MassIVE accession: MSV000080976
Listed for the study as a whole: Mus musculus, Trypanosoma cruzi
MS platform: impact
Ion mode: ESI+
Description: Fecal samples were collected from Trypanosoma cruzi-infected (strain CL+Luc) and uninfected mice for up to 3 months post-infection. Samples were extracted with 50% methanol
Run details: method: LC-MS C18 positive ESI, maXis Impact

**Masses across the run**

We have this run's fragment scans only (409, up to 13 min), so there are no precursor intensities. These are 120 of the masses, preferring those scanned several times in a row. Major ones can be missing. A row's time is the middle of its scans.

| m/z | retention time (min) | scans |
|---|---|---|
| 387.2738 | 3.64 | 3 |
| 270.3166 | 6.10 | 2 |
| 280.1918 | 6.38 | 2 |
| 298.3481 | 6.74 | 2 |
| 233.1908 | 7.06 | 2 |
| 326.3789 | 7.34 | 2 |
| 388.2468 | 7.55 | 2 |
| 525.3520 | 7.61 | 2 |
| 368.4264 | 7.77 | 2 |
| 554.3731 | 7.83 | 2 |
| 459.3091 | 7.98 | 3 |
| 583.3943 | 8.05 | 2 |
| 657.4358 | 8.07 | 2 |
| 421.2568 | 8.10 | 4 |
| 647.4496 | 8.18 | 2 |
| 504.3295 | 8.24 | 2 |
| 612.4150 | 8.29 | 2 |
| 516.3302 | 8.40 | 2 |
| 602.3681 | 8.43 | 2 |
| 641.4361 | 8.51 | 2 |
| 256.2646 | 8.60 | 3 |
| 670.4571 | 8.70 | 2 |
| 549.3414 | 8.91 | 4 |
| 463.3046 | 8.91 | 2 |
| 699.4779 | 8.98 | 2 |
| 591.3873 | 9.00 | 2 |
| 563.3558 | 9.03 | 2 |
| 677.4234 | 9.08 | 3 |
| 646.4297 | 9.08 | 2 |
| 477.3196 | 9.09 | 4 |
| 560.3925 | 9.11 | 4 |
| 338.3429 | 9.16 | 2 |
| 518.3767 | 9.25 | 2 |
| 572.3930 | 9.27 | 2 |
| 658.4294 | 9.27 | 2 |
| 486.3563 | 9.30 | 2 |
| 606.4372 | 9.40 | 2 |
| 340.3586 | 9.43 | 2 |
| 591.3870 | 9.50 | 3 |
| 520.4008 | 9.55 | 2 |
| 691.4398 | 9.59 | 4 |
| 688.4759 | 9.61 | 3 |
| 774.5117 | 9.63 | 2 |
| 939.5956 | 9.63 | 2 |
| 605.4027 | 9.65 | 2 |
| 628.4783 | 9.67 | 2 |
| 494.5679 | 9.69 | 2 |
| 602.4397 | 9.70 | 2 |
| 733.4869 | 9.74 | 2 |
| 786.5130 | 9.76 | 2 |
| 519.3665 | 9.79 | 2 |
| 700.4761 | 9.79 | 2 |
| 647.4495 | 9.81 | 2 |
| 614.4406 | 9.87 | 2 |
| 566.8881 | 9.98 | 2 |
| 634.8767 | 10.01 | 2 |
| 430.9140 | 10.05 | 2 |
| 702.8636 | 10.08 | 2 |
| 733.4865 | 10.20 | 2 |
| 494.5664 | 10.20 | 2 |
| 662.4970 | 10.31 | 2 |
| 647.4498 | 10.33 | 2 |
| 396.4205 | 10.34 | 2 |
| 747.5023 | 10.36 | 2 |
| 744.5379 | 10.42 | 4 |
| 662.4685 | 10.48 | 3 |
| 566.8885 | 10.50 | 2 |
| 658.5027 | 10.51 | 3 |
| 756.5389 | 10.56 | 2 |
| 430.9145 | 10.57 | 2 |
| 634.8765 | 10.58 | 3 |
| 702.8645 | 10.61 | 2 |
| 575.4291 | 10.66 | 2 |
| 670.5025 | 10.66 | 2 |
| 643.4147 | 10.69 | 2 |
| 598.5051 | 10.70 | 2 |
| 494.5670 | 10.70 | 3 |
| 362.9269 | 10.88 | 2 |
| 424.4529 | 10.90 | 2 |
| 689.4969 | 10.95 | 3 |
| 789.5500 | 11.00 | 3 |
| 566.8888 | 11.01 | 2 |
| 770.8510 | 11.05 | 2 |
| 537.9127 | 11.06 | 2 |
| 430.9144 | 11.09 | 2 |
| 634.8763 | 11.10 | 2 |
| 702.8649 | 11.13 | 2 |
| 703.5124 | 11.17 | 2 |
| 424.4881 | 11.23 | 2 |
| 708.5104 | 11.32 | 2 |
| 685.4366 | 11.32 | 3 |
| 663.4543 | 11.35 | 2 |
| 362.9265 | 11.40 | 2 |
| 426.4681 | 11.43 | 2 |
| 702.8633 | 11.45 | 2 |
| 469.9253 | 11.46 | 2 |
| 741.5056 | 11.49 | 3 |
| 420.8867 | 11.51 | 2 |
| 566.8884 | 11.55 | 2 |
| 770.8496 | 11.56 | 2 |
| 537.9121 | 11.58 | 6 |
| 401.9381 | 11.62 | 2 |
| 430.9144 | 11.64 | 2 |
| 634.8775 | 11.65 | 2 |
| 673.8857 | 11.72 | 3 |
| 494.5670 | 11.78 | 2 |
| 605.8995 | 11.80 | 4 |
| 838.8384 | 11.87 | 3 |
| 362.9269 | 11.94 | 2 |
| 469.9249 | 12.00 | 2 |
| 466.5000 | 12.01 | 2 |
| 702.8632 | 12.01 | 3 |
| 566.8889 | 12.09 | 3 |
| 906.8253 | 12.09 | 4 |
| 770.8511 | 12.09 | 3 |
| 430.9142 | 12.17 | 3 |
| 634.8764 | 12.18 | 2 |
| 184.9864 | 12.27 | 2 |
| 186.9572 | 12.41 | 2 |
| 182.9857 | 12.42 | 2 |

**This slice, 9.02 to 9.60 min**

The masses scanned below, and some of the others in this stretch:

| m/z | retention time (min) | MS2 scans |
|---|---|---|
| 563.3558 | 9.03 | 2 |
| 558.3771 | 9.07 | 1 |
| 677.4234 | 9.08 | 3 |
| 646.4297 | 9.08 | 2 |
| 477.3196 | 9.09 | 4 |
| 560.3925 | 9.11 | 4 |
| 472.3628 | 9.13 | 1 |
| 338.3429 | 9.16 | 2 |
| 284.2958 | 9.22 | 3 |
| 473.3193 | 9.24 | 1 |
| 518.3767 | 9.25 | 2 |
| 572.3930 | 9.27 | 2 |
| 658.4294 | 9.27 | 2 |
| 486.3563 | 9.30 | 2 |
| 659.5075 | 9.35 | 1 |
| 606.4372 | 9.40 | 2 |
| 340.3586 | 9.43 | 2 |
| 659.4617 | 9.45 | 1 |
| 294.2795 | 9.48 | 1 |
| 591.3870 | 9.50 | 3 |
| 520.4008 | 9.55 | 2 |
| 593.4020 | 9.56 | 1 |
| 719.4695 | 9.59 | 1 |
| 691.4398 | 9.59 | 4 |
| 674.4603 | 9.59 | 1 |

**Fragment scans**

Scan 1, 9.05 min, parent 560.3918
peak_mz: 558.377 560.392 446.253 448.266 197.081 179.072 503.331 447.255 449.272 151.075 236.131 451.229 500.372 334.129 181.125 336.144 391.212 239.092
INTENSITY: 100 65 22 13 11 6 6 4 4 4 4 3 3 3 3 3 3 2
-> Ion formula probably C31H55NNaO6+. This scan alone may not settle the call.

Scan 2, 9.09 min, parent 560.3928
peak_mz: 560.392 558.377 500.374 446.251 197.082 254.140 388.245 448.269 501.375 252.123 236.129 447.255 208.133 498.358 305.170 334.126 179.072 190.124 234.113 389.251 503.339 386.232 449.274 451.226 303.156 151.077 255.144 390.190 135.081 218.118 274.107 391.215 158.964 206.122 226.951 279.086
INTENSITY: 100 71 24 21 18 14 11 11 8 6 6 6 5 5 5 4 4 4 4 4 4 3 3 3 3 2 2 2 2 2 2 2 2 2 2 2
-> C31H55NNaO6+; most likely C31H55NO6 as [M+Na]+. No structure assigned. This scan alone may not settle the call. (p = 0.77).
Annotated peaks: 179.072 C10H11O3+; 190.124 C12H16NO+; 197.082 C10H13O4+; 334.126 C15H21NNaO6+; 386.232 C21H33NNaO4+; 388.245 C21H35NNaO4+; 446.251 C23H37NNaO6+; 448.269 C23H39NNaO6+; 500.374 C29H51NNaO4+ (C2H4O2 lost); 503.339 C28H48NaO6+ (C3H7N lost); 560.392 C31H55NNaO6+ precursor

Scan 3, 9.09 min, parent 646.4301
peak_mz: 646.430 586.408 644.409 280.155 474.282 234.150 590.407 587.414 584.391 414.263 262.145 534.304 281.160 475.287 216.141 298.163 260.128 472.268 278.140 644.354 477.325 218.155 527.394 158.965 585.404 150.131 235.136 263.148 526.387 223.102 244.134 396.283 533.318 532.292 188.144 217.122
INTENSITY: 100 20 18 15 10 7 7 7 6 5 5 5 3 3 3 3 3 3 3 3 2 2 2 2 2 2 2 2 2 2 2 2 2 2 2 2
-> Ion formula probably C35H61NNaO8+. (p = 0.69).
Annotated peaks: 188.144 C13H18N+; 216.141 C14H18NO+; 218.155 C14H20NO+; 235.136 C14H19O3+; 414.263 C23H37NNaO4+; 472.268 C25H39NNaO6+; 474.282 C25H41NNaO6+; 532.292 C27H43NNaO8+; 534.304 C27H45NNaO8+; 584.391 C33H55NNaO6+ (C2H6O2 lost); 586.408 C33H57NNaO6+ (C2H4O2 lost); 646.430 C35H61NNaO8+ precursor

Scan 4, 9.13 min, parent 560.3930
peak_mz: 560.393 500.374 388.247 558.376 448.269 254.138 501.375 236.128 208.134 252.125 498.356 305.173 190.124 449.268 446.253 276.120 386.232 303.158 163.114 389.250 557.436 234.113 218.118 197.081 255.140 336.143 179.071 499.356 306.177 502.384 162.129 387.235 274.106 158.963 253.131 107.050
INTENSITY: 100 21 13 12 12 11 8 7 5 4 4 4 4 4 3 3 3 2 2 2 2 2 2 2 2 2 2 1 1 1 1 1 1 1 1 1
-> C31H55NNaO6+; most likely C31H55NO6 as [M+Na]+. No structure assigned. (p = 0.84).
Annotated peaks: 107.050 C7H7O+; 162.129 C11H16N+; 163.114 C11H15O+; 179.071 C10H11O3+; 190.124 C12H16NO+; 252.125 C13H18NO4+; 274.106 C13H17NNaO4+; 276.120 C13H19NNaO4+; 303.158 C16H24NaO4+; 305.173 C16H26NaO4+; 336.143 C15H23NNaO6+; 386.232 C21H33NNaO4+; 388.247 C21H35NNaO4+; 446.253 C23H37NNaO6+; 448.269 C23H39NNaO6+; 498.356 C29H49NNaO4+ (C2H6O2 lost); 500.374 C29H51NNaO4+ (C2H4O2 lost); 560.393 C31H55NNaO6+ precursor

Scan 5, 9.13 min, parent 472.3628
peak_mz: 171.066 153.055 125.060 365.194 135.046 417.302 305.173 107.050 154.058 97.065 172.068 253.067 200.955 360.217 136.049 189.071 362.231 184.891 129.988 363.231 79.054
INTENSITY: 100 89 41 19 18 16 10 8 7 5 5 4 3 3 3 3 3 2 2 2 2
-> C26H50NO6+; most likely C26H46O6 as [M+NH4]+. No structure assigned. Another ion of the same compound would help confirm this. (p = 0.76).
Annotated peaks: 97.065 C6H9O+; 107.050 C7H7O+; 125.060 C7H9O2+; 135.046 C8H7O2+; 153.055 C8H9O3+; 171.066 C8H11O4+

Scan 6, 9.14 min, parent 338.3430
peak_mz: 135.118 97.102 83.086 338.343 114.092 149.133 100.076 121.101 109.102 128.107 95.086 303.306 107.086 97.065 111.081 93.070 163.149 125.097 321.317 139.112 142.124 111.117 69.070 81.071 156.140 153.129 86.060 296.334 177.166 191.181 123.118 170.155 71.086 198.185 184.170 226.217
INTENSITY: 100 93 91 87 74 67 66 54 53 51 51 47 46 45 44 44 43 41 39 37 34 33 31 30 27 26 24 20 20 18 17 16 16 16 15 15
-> C22H44NO+; most likely C22H43NO as [M+H]+. No structure assigned. (p = 0.97). Likely class: Fatty Acyls.
Annotated peaks: 69.070 C5H9+; 71.086 C5H11+; 81.071 C6H9+; 83.086 C6H11+; 86.060 C4H8NO+; 93.070 C7H9+; 95.086 C7H11+; 97.065 C6H9O+; 97.102 C7H13+; 100.076 C5H10NO+; 107.086 C8H11+; 109.102 C8H13+; 111.081 C7H11O+; 111.117 C8H15+; 114.092 C6H12NO+; 121.101 C9H13+; 123.118 C9H15+; 125.097 C8H13O+; 128.107 C7H14NO+; 135.118 C10H15+; 139.112 C9H15O+; 142.124 C8H16NO+; 149.133 C11H17+; 153.129 C10H17O+; 156.140 C9H18NO+; 163.149 C12H19+; 170.155 C10H20NO+; 177.166 C13H21+; 184.170 C11H22NO+; 198.185 C12H24NO+; 226.217 C14H28NO+; 296.334 C20H42N+ (C2H2O lost); 303.306 C22H39+ (H2O + NH3 lost); 321.317 C22H41O+ (NH3 lost); 338.343 C22H44NO+ precursor

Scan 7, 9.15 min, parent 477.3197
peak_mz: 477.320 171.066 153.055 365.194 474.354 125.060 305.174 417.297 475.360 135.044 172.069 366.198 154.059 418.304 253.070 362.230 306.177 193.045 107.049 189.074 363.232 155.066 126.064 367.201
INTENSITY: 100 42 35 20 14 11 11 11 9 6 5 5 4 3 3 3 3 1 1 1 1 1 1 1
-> Comes out with scan 5, and together they fit one molecule, C26H46O6, as [M+NH4]+ there and [M+Na]+ here. That would make the ion C26H46NaO6+.
Structure candidates for C26H46O6 [M+Na]+, most likely first: CCCCC(CC)COC(=O)C1CCC(OC(C)=O)CC1C(=O)OCC(CC)CCCC (in silico) (6%); CCCCC(CC)COC(=O)C1CC(OC(C)=O)CC(C(=O)OCC(CC)CCCC)C1 (in silico) (4%); other (90%)
Annotated peaks: 125.060 C7H9O2+; 135.044 C8H7O2+; 153.055 C8H9O3+; 171.066 C8H11O4+; 305.174 C16H26NaO4+; 365.194 C18H30NaO6+; 417.297 C24H42NaO4+ (C2H4O2 lost); 477.320 C26H46NaO6+ precursor

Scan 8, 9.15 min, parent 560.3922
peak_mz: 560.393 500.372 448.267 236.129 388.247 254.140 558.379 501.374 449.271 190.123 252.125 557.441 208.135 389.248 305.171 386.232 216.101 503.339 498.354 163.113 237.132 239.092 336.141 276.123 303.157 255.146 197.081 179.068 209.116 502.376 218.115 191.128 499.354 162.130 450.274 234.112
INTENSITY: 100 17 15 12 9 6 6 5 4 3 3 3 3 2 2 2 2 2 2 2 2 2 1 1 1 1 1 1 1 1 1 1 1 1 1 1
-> C31H55NNaO6+; most likely C31H55NO6 as [M+Na]+. No structure assigned. (p = 0.83).
Annotated peaks: 162.130 C11H16N+; 163.113 C11H15O+; 179.068 C8H12NaO3+; 208.135 C12H18NO2+; 209.116 C10H18NaO3+; 218.115 C11H17NNaO2+; 252.125 C13H18NO4+; 303.157 C16H24NaO4+; 305.171 C16H26NaO4+; 336.141 C15H23NNaO6+; 386.232 C21H33NNaO4+; 388.247 C21H35NNaO4+; 448.267 C23H39NNaO6+; 498.354 C29H49NNaO4+ (C2H6O2 lost); 500.372 C29H51NNaO4+ (C2H4O2 lost); 503.339 C28H48NaO6+ (C3H7N lost); 560.393 C31H55NNaO6+ precursor

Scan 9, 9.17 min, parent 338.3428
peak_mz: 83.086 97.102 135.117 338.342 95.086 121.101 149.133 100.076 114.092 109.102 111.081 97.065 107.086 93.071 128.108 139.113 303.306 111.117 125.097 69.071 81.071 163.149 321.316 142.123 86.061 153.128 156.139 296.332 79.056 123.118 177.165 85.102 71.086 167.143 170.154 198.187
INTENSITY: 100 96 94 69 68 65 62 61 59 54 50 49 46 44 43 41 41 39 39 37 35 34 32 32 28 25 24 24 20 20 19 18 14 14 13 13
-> C22H44NO+; most likely C22H43NO as [M+H]+. No structure assigned. (p = 0.97).
Annotated peaks: 69.071 C5H9+; 71.086 C5H11+; 79.056 C6H7+; 81.071 C6H9+; 83.086 C6H11+; 85.102 C6H13+; 86.061 C4H8NO+; 93.071 C7H9+; 95.086 C7H11+; 97.065 C6H9O+; 97.102 C7H13+; 100.076 C5H10NO+; 107.086 C8H11+; 109.102 C8H13+; 111.081 C7H11O+; 111.117 C8H15+; 114.092 C6H12NO+; 121.101 C9H13+; 123.118 C9H15+; 125.097 C8H13O+; 128.108 C7H14NO+; 135.117 C10H15+; 139.113 C9H15O+; 142.123 C8H16NO+; 149.133 C11H17+; 153.128 C10H17O+; 156.139 C9H18NO+; 163.149 C12H19+; 167.143 C11H19O+; 170.154 C10H20NO+; 177.165 C13H21+; 198.187 C12H24NO+; 296.332 C20H42N+ (C2H2O lost); 303.306 C22H39+ (H2O + NH3 lost); 321.316 C22H41O+ (NH3 lost); 338.342 C22H44NO+ precursor

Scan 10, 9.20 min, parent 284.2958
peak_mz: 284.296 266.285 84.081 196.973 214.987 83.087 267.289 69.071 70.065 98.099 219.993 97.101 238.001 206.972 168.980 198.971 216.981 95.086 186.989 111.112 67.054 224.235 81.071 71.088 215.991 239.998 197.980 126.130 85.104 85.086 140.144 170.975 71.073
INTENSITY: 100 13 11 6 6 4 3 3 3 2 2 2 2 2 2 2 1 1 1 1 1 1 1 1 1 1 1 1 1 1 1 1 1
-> C18H38NO+; most likely C18H37NO as [M+H]+. No structure assigned. (p = 0.81).
Annotated peaks: 67.054 C5H7+; 69.071 C5H9+; 70.065 C4H8N+; 81.071 C6H9+; 83.087 C6H11+; 84.081 C5H10N+; 95.086 C7H11+; 97.101 C7H13+; 126.130 C8H16N+; 140.144 C9H18N+; 266.285 C18H36N+ (H2O lost); 284.296 C18H38NO+ precursor

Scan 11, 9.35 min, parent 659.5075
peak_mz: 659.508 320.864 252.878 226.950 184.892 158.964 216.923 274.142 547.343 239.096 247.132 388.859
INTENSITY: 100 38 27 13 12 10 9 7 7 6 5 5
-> Likely inorganic or metal-containing ion. (p = 0.80)

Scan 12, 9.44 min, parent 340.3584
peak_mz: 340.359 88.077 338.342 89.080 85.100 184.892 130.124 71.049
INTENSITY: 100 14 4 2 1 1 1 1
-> C22H46NO+; most likely C22H45NO as [M+H]+. No structure assigned. This scan alone may not settle the call. (p = 0.92).
Structure candidates for C22H45NO [M+H]+, most likely first: N-octadecylbutanamide, CCCCCCCCCCCCCCCCCCNC(=O)CCC (10%); 4-octadecylmorpholine, CCCCCCCCCCCCCCCCCCN1CCOCC1 (5%); 2-methyl-N-octadecylpropanamide, CCCCCCCCCCCCCCCCCCNC(=O)C(C)C (3%); other (82%)
Annotated peaks: 88.077 C4H10NO+; 340.359 C22H46NO+ precursor

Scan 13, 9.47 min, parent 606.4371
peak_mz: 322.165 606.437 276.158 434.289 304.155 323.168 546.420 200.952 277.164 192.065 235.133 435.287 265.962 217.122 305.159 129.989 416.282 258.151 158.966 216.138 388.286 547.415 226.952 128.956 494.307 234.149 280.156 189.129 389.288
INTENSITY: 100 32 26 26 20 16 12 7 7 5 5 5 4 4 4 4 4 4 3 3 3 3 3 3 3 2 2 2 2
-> Candidate ion formulas, none certain: C35H60NO7+ 0.48. Losses from the precursor: C2H4O2 to 546.420.

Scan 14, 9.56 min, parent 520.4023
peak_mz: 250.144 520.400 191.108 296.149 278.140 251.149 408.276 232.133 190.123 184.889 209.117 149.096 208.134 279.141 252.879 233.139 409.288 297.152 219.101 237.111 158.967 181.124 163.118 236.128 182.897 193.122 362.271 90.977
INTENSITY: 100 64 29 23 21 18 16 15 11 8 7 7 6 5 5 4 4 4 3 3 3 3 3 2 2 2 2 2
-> Candidate ion formulas, none certain: C31H54NO5+ 0.70. Assuming C31H54NO5+: assigned product ions: 408.276 C23H38NO5+, 296.149 C15H22NO5+, 279.141 C19H19O2+, 278.140 C15H20NO4+, 250.144 C14H20NO3+, 232.133 C14H18NO2+, 209.117 C12H17O3+, 208.134 C12H18NO2+, 191.108 C12H15O2+, 190.123 C12H16NO+, 149.096 C10H13O+.

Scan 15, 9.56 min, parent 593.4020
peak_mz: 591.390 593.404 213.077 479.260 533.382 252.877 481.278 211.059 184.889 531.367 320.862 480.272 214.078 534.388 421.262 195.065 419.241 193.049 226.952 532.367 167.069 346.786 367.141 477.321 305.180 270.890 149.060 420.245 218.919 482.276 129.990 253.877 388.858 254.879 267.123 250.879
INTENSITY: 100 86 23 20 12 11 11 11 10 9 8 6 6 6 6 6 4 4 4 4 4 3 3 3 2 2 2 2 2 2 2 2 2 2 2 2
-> C32H58NaO8+; most likely C32H58O8 as [M+Na]+. No structure assigned.

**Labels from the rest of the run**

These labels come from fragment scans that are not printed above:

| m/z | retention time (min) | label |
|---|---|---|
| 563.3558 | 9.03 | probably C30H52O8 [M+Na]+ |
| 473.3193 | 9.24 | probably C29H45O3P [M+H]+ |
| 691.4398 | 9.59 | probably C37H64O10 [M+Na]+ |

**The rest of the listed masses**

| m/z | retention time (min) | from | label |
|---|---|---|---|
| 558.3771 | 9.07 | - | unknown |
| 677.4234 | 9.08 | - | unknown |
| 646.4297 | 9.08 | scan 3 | tentatively C35H61NNaO8+ |
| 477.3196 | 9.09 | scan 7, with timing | probably [M+Na]+ of the molecule that gives 472.3628 (C26H46O6) |
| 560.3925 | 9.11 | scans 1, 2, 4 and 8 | probably C31H55NO6 [M+Na]+ |
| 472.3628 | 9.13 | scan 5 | probably C26H46O6 [M+NH4]+ |
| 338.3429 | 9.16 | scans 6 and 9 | probably C22H43NO [M+H]+ |
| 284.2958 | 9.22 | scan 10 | probably C18H37NO [M+H]+ |
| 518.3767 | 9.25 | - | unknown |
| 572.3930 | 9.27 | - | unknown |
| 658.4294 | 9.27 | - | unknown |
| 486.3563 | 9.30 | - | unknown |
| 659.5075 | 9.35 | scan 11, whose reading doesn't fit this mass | unknown |
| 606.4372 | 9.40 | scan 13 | unknown |
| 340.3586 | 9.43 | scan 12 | probably C22H45NO [M+H]+ |
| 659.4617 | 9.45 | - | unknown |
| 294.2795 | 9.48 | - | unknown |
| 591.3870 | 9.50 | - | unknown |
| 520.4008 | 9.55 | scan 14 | unknown |
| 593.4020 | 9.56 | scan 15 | probably C32H58O8 [M+Na]+ |
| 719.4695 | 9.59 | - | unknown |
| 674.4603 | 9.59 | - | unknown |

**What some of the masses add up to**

- At 9.13 min, 2 masses probably come from one molecule, C26H46O6: 472.3628 [M+NH4]+ and 477.3196 [M+Na]+.